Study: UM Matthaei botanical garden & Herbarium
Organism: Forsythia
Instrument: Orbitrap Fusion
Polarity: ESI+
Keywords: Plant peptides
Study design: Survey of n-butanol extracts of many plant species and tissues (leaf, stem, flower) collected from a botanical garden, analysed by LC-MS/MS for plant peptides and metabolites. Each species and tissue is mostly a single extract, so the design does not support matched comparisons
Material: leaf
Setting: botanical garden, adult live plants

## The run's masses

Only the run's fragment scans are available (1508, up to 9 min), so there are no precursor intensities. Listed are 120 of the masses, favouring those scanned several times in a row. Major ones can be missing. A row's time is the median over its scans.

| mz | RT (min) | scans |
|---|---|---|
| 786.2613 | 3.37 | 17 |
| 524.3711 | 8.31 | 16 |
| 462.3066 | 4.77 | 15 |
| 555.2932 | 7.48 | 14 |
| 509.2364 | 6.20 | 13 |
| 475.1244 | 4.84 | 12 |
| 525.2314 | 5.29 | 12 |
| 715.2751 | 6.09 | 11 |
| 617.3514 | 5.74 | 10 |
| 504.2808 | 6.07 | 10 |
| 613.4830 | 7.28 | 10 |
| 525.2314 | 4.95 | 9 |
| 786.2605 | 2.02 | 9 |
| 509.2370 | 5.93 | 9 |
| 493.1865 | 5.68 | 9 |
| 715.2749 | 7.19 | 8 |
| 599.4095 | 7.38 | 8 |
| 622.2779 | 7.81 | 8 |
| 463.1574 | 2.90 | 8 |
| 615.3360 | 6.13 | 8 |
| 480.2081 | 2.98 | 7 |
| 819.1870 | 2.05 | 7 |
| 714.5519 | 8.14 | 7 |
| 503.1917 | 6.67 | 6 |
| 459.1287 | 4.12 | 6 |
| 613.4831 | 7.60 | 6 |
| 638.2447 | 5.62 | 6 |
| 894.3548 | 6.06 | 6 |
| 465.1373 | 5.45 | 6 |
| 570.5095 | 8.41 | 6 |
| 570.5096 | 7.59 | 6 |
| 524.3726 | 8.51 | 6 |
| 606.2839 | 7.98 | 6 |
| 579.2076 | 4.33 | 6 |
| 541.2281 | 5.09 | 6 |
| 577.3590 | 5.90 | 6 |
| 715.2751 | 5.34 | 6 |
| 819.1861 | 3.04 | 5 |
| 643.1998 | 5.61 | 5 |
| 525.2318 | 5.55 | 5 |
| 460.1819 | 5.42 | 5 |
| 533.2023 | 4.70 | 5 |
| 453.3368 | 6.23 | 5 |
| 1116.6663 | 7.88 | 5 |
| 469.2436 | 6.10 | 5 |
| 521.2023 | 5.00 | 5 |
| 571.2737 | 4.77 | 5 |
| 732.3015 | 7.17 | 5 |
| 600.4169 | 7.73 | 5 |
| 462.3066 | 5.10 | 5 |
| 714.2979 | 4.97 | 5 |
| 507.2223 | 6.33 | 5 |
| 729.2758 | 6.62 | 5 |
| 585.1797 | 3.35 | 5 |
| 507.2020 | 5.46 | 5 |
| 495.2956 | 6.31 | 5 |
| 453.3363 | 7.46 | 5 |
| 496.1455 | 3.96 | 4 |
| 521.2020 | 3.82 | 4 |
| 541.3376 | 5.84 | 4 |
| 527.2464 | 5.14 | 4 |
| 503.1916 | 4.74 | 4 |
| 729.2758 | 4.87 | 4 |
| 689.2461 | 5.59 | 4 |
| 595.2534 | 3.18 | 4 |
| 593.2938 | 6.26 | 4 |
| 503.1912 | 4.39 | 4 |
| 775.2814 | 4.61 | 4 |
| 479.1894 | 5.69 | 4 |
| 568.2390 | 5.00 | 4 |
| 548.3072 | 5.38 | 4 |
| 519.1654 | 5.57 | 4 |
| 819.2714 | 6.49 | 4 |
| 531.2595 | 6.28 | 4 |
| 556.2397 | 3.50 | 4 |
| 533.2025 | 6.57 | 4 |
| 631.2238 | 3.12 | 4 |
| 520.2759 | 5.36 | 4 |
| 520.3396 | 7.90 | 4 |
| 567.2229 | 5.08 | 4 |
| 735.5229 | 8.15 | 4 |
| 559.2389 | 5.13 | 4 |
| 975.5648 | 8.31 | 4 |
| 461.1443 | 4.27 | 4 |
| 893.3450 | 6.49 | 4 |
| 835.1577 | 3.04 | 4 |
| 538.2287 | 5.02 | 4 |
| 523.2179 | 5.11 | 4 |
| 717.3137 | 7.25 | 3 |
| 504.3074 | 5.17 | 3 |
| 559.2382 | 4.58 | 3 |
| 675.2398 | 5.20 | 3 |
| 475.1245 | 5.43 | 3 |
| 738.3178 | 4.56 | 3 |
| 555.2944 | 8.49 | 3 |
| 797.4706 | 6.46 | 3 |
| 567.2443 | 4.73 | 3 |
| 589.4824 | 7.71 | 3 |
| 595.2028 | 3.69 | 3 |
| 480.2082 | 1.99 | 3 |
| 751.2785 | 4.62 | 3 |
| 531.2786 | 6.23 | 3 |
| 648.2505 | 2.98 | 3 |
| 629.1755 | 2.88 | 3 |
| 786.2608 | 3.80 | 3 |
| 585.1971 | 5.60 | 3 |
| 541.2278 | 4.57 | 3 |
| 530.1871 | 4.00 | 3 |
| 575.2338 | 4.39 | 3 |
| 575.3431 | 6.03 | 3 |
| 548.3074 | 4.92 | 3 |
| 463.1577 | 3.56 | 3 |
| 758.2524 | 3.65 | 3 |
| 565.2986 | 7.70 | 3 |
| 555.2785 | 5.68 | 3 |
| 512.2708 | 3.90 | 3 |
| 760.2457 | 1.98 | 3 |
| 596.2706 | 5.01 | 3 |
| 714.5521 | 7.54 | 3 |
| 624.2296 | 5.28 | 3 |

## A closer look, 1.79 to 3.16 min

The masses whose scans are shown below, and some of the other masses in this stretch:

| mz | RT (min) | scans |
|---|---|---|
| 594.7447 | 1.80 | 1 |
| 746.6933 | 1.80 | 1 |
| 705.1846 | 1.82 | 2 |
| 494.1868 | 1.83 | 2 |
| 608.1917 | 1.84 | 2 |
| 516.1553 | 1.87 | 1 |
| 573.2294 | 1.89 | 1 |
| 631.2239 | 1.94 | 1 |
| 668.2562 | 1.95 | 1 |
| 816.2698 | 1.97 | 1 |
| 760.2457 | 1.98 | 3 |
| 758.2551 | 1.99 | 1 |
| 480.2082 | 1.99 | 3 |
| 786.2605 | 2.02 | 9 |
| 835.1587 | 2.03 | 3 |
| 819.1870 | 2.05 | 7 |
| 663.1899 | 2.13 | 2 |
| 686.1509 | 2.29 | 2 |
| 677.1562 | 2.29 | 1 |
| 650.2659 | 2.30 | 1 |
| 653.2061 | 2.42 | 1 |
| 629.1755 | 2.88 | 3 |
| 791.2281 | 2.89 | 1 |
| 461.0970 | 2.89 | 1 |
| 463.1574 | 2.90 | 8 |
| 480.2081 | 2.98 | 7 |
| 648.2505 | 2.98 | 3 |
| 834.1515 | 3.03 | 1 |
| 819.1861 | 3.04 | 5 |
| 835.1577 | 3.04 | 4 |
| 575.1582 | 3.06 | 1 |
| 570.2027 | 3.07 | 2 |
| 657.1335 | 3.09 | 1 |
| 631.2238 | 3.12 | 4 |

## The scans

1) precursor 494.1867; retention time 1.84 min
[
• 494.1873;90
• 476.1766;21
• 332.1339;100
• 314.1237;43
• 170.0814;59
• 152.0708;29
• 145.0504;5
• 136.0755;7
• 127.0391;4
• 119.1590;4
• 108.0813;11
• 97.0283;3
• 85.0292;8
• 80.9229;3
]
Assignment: The ion is C20H32NO13+. Class: Pyridines and derivatives.
Fragment ions: m/z 494.1873 C20H32NO13+ precursor; m/z 476.1766 C20H30NO12+ (H2O lost); m/z 332.1339 C14H22NO8+; m/z 314.1237 C14H20NO7+; m/z 170.0814 C8H12NO3+; m/z 152.0708 C8H10NO2+; m/z 145.0504 C6H9O4+; m/z 136.0755 C8H10NO+; m/z 127.0391 C6H7O3+; m/z 108.0813 C7H10N+; m/z 85.0292 C4H5O2+

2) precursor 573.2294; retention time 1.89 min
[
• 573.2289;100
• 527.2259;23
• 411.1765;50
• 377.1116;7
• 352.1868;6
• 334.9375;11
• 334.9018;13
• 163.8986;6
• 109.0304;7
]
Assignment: Best ion formula, uncertain: C25H37N2O13+. This ion alone may not settle the call.
Fragment ions: m/z 573.2289 C25H37N2O13+ precursor; m/z 527.2259 C24H35N2O11+ (CH2O2 lost); m/z 411.1765 C19H27N2O8+; m/z 377.1116 C18H19NO8+•

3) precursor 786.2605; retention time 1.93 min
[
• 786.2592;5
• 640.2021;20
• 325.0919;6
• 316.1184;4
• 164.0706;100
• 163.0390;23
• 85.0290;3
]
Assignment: C38H44NO17+; most likely C38H43NO17 as [M+H]+. No structure assigned. Class: Cinnamic acids and derivatives.
Fragment ions: m/z 786.2592 C38H44NO17+ precursor; m/z 325.0919 C15H17O8+; m/z 164.0706 C9H10NO2+; m/z 163.0390 C9H7O3+

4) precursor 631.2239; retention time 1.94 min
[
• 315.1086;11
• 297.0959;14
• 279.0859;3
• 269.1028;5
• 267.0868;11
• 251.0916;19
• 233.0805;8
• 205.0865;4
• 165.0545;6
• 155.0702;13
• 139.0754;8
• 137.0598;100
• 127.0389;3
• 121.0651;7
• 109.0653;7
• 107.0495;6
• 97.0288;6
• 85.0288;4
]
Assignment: The ion is C28H39O16+.
Fragment ions: m/z 315.1086 C14H19O8+; m/z 269.1028 C13H17O6+; m/z 267.0868 C13H15O6+; m/z 251.0916 C13H15O5+; m/z 205.0865 C12H13O3+; m/z 165.0545 C9H9O3+; m/z 155.0702 C8H11O3+; m/z 139.0754 C8H11O2+; m/z 137.0598 C8H9O2+; m/z 121.0651 C8H9O+; m/z 109.0653 C7H9O+; m/z 107.0495 C7H7O+; m/z 97.0288 C5H5O2+; m/z 85.0288 C4H5O2+

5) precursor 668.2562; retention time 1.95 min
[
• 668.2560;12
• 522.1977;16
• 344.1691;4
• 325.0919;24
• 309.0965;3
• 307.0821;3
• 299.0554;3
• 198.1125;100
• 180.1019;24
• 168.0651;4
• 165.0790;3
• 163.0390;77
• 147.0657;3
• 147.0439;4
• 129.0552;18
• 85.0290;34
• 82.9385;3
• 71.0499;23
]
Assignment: C31H42NO15+; most likely C31H41NO15 as [M+H]+. No structure assigned.
Fragment ions: m/z 668.2560 C31H42NO15+ precursor; m/z 522.1977 C25H32NO11+; m/z 325.0919 C15H17O8+; m/z 198.1125 C10H16NO3+; m/z 180.1019 C10H14NO2+; m/z 163.0390 C9H7O3+; m/z 147.0439 C9H7O2+; m/z 129.0552 C6H9O3+; m/z 85.0290 C4H5O2+; m/z 71.0499 C4H7O+

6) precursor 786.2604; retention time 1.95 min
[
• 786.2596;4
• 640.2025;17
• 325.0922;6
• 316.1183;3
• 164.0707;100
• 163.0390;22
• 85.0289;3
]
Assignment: C38H44NO17+; most likely C38H43NO17 as [M+H]+. No structure assigned. Class: Cinnamic acids and derivatives.
Fragment ions: m/z 786.2596 C38H44NO17+ precursor; m/z 640.2025 C32H34NO13+; m/z 325.0922 C15H17O8+; m/z 164.0707 C9H10NO2+; m/z 163.0390 C9H7O3+

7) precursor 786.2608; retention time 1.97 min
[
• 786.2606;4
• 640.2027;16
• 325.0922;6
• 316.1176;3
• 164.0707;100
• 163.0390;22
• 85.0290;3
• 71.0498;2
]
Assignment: C38H44NO17+; most likely C38H43NO17 as [M+H]+. No structure assigned. Class: Cinnamic acids and derivatives.
Fragment ions: m/z 786.2606 C38H44NO17+ precursor; m/z 640.2027 C32H34NO13+; m/z 325.0922 C15H17O8+; m/z 164.0707 C9H10NO2+; m/z 163.0390 C9H7O3+

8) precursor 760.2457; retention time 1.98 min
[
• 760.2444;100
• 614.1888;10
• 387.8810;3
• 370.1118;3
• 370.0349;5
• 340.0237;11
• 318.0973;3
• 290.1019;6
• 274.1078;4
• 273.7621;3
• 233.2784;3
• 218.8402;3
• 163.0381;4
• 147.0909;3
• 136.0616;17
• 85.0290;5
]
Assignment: Precursor loses C6H10O4 to 614.1888. By mass alone: 85.0290 C4H5O2+.

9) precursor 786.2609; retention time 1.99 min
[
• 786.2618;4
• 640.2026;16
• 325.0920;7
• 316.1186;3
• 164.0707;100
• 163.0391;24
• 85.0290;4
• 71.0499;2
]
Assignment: C38H44NO17+; most likely C38H43NO17 as [M+H]+. No structure assigned. Class: Cinnamic acids and derivatives.
Fragment ions: m/z 786.2618 C38H44NO17+ precursor; m/z 640.2026 C32H34NO13+; m/z 325.0920 C15H17O8+; m/z 164.0707 C9H10NO2+; m/z 163.0391 C9H7O3+; m/z 85.0290 C4H5O2+

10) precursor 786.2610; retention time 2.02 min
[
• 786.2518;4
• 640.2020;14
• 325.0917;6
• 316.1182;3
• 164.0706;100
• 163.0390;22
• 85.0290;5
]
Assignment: C38H44NO17+; most likely C38H43NO17 as [M+H]+. No structure assigned. Class: Cinnamic acids and derivatives.
Fragment ions: m/z 325.0917 C15H17O8+; m/z 164.0706 C9H10NO2+; m/z 163.0390 C9H7O3+; m/z 85.0290 C4H5O2+

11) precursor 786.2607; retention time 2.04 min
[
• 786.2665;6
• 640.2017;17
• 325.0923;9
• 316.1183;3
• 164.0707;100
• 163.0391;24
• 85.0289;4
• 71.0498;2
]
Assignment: C38H44NO17+; most likely C38H43NO17 as [M+H]+. No structure assigned. Class: Cinnamic acids and derivatives.
Fragment ions: m/z 786.2665 C38H44NO17+ precursor; m/z 640.2017 C29H36O16+•; m/z 325.0923 C15H17O8+; m/z 164.0707 C9H10NO2+; m/z 163.0391 C9H7O3+

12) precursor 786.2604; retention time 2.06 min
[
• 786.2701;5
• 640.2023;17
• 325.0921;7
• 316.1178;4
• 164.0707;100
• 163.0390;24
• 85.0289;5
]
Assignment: C38H44NO17+; most likely C38H43NO17 as [M+H]+. No structure assigned. Class: Cinnamic acids and derivatives.
Fragment ions: m/z 786.2701 C38H44NO17+ precursor; m/z 325.0921 C15H17O8+; m/z 316.1178 C17H18NO5+; m/z 164.0707 C9H10NO2+; m/z 163.0390 C9H7O3+; m/z 85.0289 C4H5O2+

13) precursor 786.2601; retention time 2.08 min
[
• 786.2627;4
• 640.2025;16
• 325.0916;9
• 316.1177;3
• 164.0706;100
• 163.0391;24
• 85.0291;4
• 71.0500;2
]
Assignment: C38H44NO17+; most likely C38H43NO17 as [M+H]+. No structure assigned. Class: Cinnamic acids and derivatives.
Fragment ions: m/z 786.2627 C38H44NO17+ precursor; m/z 640.2025 C32H34NO13+; m/z 325.0916 C15H17O8+; m/z 164.0706 C9H10NO2+; m/z 163.0391 C9H7O3+

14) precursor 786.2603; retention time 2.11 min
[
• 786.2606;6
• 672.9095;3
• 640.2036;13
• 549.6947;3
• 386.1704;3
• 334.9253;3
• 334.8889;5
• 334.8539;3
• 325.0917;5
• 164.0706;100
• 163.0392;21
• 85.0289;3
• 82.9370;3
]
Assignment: C38H44NO17+; most likely C38H43NO17 as [M+H]+. No structure assigned. Class: Cinnamic acids and derivatives.
Fragment ions: m/z 786.2606 C38H44NO17+ precursor; m/z 640.2036 C32H34NO13+; m/z 325.0917 C15H17O8+; m/z 164.0706 C9H10NO2+; m/z 163.0392 C9H7O3+

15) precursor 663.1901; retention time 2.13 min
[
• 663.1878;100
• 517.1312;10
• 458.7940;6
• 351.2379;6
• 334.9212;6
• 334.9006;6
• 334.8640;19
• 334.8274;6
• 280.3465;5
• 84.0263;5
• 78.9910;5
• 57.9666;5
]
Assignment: Best ion formula, uncertain: C29H36NaO16+. A better scan would help confirm this.

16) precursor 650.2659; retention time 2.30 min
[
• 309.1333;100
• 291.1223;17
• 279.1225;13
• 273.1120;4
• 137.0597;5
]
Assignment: C28H44NO16+; most likely C28H40O16 as [M+NH4]+. No structure assigned.
Fragment ions: m/z 309.1333 C16H21O6+; m/z 279.1225 C15H19O5+; m/z 273.1120 C16H17O4+; m/z 137.0597 C8H9O2+

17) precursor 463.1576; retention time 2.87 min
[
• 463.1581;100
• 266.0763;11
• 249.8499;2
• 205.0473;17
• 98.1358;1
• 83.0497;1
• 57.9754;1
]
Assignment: The ion is C21H28NaO10+.
Fragment ions: m/z 463.1581 C21H28NaO10+ precursor; m/z 266.0763 C11H15NaO6+•; m/z 205.0473 C9H10NaO4+; m/z 83.0497 C5H7O+

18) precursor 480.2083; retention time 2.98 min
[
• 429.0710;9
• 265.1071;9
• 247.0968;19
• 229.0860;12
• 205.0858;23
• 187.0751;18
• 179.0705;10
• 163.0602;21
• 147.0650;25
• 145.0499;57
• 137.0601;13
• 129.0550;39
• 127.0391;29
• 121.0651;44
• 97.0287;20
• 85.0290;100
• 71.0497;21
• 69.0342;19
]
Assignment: C20H34NO12+; most likely C20H30O12 as [M+NH4]+. No structure assigned.
Fragment ions: m/z 247.0968 C14H15O4+; m/z 229.0860 C14H13O3+; m/z 205.0858 C12H13O3+; m/z 187.0751 C12H11O2+; m/z 179.0705 C10H11O3+; m/z 163.0602 C6H11O5+; m/z 147.0650 C6H11O4+; m/z 145.0499 C6H9O4+; m/z 137.0601 C8H9O2+; m/z 129.0550 C6H9O3+; m/z 127.0391 C6H7O3+; m/z 121.0651 C8H9O+; m/z 97.0287 C5H5O2+; m/z 85.0290 C4H5O2+; m/z 71.0497 C4H7O+; m/z 69.0342 C4H5O+

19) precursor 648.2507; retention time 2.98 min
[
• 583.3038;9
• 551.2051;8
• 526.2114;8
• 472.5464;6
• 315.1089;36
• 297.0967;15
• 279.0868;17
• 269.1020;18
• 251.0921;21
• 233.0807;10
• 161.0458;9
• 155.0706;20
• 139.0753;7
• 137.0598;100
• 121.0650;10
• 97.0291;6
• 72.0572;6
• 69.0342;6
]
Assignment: C28H42NO16+; most likely C28H38O16 as [M+NH4]+. No structure assigned.
Fragment ions: m/z 315.1089 C14H19O8+; m/z 297.0967 C14H17O7+; m/z 279.0868 C14H15O6+; m/z 269.1020 C13H17O6+; m/z 251.0921 C13H15O5+; m/z 233.0807 C13H13O4+; m/z 161.0458 C6H9O5+; m/z 155.0706 C8H11O3+; m/z 139.0753 C8H11O2+; m/z 137.0598 C8H9O2+; m/z 121.0650 C8H9O+; m/z 97.0291 C5H5O2+; m/z 69.0342 C4H5O+

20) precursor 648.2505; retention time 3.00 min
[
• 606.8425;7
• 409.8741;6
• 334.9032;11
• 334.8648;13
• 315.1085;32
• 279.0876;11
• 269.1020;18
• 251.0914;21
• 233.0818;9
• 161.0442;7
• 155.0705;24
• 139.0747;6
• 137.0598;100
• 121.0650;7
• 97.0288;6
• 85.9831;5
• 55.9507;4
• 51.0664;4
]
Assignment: C28H42NO16+; most likely C28H38O16 as [M+NH4]+. No structure assigned.
Fragment ions: m/z 315.1085 C14H19O8+; m/z 279.0876 C14H15O6+; m/z 269.1020 C13H17O6+; m/z 251.0914 C13H15O5+; m/z 233.0818 C13H13O4+; m/z 161.0442 C6H9O5+; m/z 155.0705 C8H11O3+; m/z 137.0598 C8H9O2+; m/z 121.0650 C8H9O+; m/z 97.0288 C5H5O2+

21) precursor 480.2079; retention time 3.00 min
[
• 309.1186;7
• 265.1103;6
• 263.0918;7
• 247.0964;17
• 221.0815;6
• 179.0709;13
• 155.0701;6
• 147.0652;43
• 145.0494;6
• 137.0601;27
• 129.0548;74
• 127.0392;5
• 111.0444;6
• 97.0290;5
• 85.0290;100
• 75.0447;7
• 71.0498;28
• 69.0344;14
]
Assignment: C20H34NO12+; most likely C20H30O12 as [M+NH4]+. No structure assigned. Class: Organooxygen compounds.
Fragment ions: m/z 309.1186 C12H21O9+; m/z 263.0918 C14H15O5+; m/z 247.0964 C14H15O4+; m/z 221.0815 C12H13O4+; m/z 179.0709 C10H11O3+; m/z 155.0701 C8H11O3+; m/z 147.0652 C6H11O4+; m/z 145.0494 C6H9O4+; m/z 137.0601 C8H9O2+; m/z 129.0548 C6H9O3+; m/z 127.0392 C6H7O3+; m/z 111.0444 C6H7O2+; m/z 97.0290 C5H5O2+; m/z 85.0290 C4H5O2+; m/z 75.0447 C3H7O2+; m/z 71.0498 C4H7O+; m/z 69.0344 C4H5O+
Candidates for C20H30O12 [M+NH4]+, with the chance of each: COc1ccc(OC2OC(COC3OC(C)C(O)C(O)C3O)C(O)C(O)C2O)cc1OC, p=0.11; COc1ccc(OC2OC(CO)C(O)C(O)C2OC2OC(C)C(O)C(O)C2O)cc1OC (in silico), p=0.07; COc1ccc(OC2OC(COC3OC(C)C(O)C(O)C3O)C(O)C(O)C2O)c(OC)c1 (in silico), p=0.03; none of these, p=0.79

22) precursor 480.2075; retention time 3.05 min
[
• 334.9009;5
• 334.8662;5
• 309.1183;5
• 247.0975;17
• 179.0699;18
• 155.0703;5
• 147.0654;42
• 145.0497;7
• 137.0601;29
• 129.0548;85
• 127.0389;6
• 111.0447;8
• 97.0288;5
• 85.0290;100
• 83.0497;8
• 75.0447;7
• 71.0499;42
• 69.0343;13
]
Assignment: C20H34NO12+; most likely C20H30O12 as [M+NH4]+. No structure assigned. Class: Organooxygen compounds.
Fragment ions: m/z 309.1183 C12H21O9+; m/z 247.0975 C14H15O4+; m/z 179.0699 C10H11O3+; m/z 155.0703 C8H11O3+; m/z 147.0654 C6H11O4+; m/z 145.0497 C6H9O4+; m/z 137.0601 C8H9O2+; m/z 129.0548 C6H9O3+; m/z 127.0389 C6H7O3+; m/z 111.0447 C6H7O2+; m/z 97.0288 C5H5O2+; m/z 85.0290 C4H5O2+; m/z 83.0497 C5H7O+; m/z 75.0447 C3H7O2+; m/z 71.0499 C4H7O+; m/z 69.0343 C4H5O+
Candidates for C20H30O12 [M+NH4]+, with the chance of each: COc1ccc(OC2OC(COC3OC(C)C(O)C(O)C3O)C(O)C(O)C2O)cc1OC, p=0.11; COc1ccc(OC2OC(CO)C(O)C(O)C2OC2OC(C)C(O)C(O)C2O)cc1OC (in silico), p=0.07; COc1ccc(OC2OC(COC3OC(C)C(O)C(O)C3O)C(O)C(O)C2O)c(OC)c1 (in silico), p=0.03; none of these, p=0.79

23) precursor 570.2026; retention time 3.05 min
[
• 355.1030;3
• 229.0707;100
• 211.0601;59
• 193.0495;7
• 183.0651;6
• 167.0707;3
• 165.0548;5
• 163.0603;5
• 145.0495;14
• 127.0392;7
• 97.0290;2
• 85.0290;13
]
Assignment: C22H36NO16+; most likely C22H32O16 as [M+NH4]+. No structure assigned.
Fragment ions: m/z 229.0707 C10H13O6+; m/z 211.0601 C10H11O5+; m/z 193.0495 C10H9O4+; m/z 183.0651 C9H11O4+; m/z 165.0548 C9H9O3+; m/z 163.0603 C6H11O5+; m/z 145.0495 C6H9O4+; m/z 127.0392 C6H7O3+; m/z 85.0290 C4H5O2+

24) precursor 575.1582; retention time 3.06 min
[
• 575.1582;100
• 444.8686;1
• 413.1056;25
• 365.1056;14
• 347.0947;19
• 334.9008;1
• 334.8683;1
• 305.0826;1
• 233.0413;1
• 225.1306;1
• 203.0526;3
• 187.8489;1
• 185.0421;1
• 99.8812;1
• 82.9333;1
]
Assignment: Appears at about the same time as scan 23, and the two masses fit one molecule, C22H32O16, as [M+NH4]+ there and [M+Na]+ here. That would make the ion C22H32NaO16+.
Fragment ions: m/z 575.1582 C22H32NaO16+ precursor; m/z 413.1056 C16H22NaO11+; m/z 365.1056 C12H22NaO11+; m/z 347.0947 C12H20NaO10+; m/z 305.0826 C19H13O4+; m/z 203.0526 C6H12NaO6+

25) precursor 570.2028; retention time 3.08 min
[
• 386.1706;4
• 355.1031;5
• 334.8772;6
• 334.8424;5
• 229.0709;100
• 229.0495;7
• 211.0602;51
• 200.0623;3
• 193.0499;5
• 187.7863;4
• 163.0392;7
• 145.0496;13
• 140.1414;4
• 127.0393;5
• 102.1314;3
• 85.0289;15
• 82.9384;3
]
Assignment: C22H36NO16+; most likely C22H32O16 as [M+NH4]+. No structure assigned.
Fragment ions: m/z 229.0709 C10H13O6+; m/z 229.0495 C13H9O4+; m/z 211.0602 C10H11O5+; m/z 193.0499 C10H9O4+; m/z 163.0392 C9H7O3+; m/z 145.0496 C6H9O4+; m/z 127.0393 C6H7O3+; m/z 85.0289 C4H5O2+

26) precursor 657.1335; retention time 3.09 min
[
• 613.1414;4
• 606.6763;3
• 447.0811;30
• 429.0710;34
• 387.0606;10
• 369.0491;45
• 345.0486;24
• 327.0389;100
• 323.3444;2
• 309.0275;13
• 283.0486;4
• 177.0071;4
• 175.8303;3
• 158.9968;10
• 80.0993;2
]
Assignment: Candidate ion formulas, none certain: C31H26N2NaO13+, score 0.35.

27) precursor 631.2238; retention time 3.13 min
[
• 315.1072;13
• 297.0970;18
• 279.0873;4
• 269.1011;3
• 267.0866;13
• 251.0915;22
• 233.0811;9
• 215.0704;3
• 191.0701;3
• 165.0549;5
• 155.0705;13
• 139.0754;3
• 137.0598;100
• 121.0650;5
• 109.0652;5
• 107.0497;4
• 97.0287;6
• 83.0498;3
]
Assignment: The ion is C28H39O16+.
Fragment ions: m/z 315.1072 C14H19O8+; m/z 297.0970 C14H17O7+; m/z 279.0873 C14H15O6+; m/z 267.0866 C13H15O6+; m/z 251.0915 C13H15O5+; m/z 233.0811 C13H13O4+; m/z 165.0549 C9H9O3+; m/z 155.0705 C8H11O3+; m/z 137.0598 C8H9O2+; m/z 121.0650 C8H9O+; m/z 109.0652 C7H9O+; m/z 97.0287 C5H5O2+

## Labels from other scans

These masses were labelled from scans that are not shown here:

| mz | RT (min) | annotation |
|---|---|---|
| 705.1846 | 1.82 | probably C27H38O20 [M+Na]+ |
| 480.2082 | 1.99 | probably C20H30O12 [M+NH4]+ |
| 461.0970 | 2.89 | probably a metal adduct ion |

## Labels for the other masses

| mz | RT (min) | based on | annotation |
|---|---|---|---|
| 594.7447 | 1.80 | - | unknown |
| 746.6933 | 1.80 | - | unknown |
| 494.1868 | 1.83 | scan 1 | C20H32NO13+ |
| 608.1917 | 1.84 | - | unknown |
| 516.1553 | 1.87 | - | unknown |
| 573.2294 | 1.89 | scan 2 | tentatively C25H37N2O13+ |
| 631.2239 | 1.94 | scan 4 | C28H39O16+ |
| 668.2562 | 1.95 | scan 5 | probably C31H41NO15 [M+H]+ |
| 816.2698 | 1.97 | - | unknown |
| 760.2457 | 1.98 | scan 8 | unknown |
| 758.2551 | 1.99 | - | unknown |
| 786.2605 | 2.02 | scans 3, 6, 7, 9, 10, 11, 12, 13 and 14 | probably C38H43NO17 [M+H]+ |
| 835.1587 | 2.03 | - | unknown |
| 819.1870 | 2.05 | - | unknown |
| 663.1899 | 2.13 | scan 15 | tentatively C29H36NaO16+ |
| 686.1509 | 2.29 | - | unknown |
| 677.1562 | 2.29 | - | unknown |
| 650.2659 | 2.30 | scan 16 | probably C28H40O16 [M+NH4]+ |
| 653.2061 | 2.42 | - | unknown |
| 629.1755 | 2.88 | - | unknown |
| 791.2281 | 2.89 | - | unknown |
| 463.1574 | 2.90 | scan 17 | C21H28NaO10+ |
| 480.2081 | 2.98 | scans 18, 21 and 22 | probably C20H30O12 [M+NH4]+ |
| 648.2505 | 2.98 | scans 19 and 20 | probably C28H38O16 [M+NH4]+ |
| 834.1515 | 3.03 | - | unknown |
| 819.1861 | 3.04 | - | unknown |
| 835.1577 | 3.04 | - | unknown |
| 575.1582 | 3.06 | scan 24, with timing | probably [M+Na]+ of the molecule that gives 570.2027 (C22H32O16) |
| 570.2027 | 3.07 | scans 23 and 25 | probably C22H32O16 [M+NH4]+ |
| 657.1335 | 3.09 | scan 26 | unknown |
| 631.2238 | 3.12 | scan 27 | C28H39O16+ |

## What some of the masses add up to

- At 3.07 min, 2 masses probably come from one molecule, C22H32O16: 570.2027 [M+NH4]+ and 575.1582 [M+Na]+.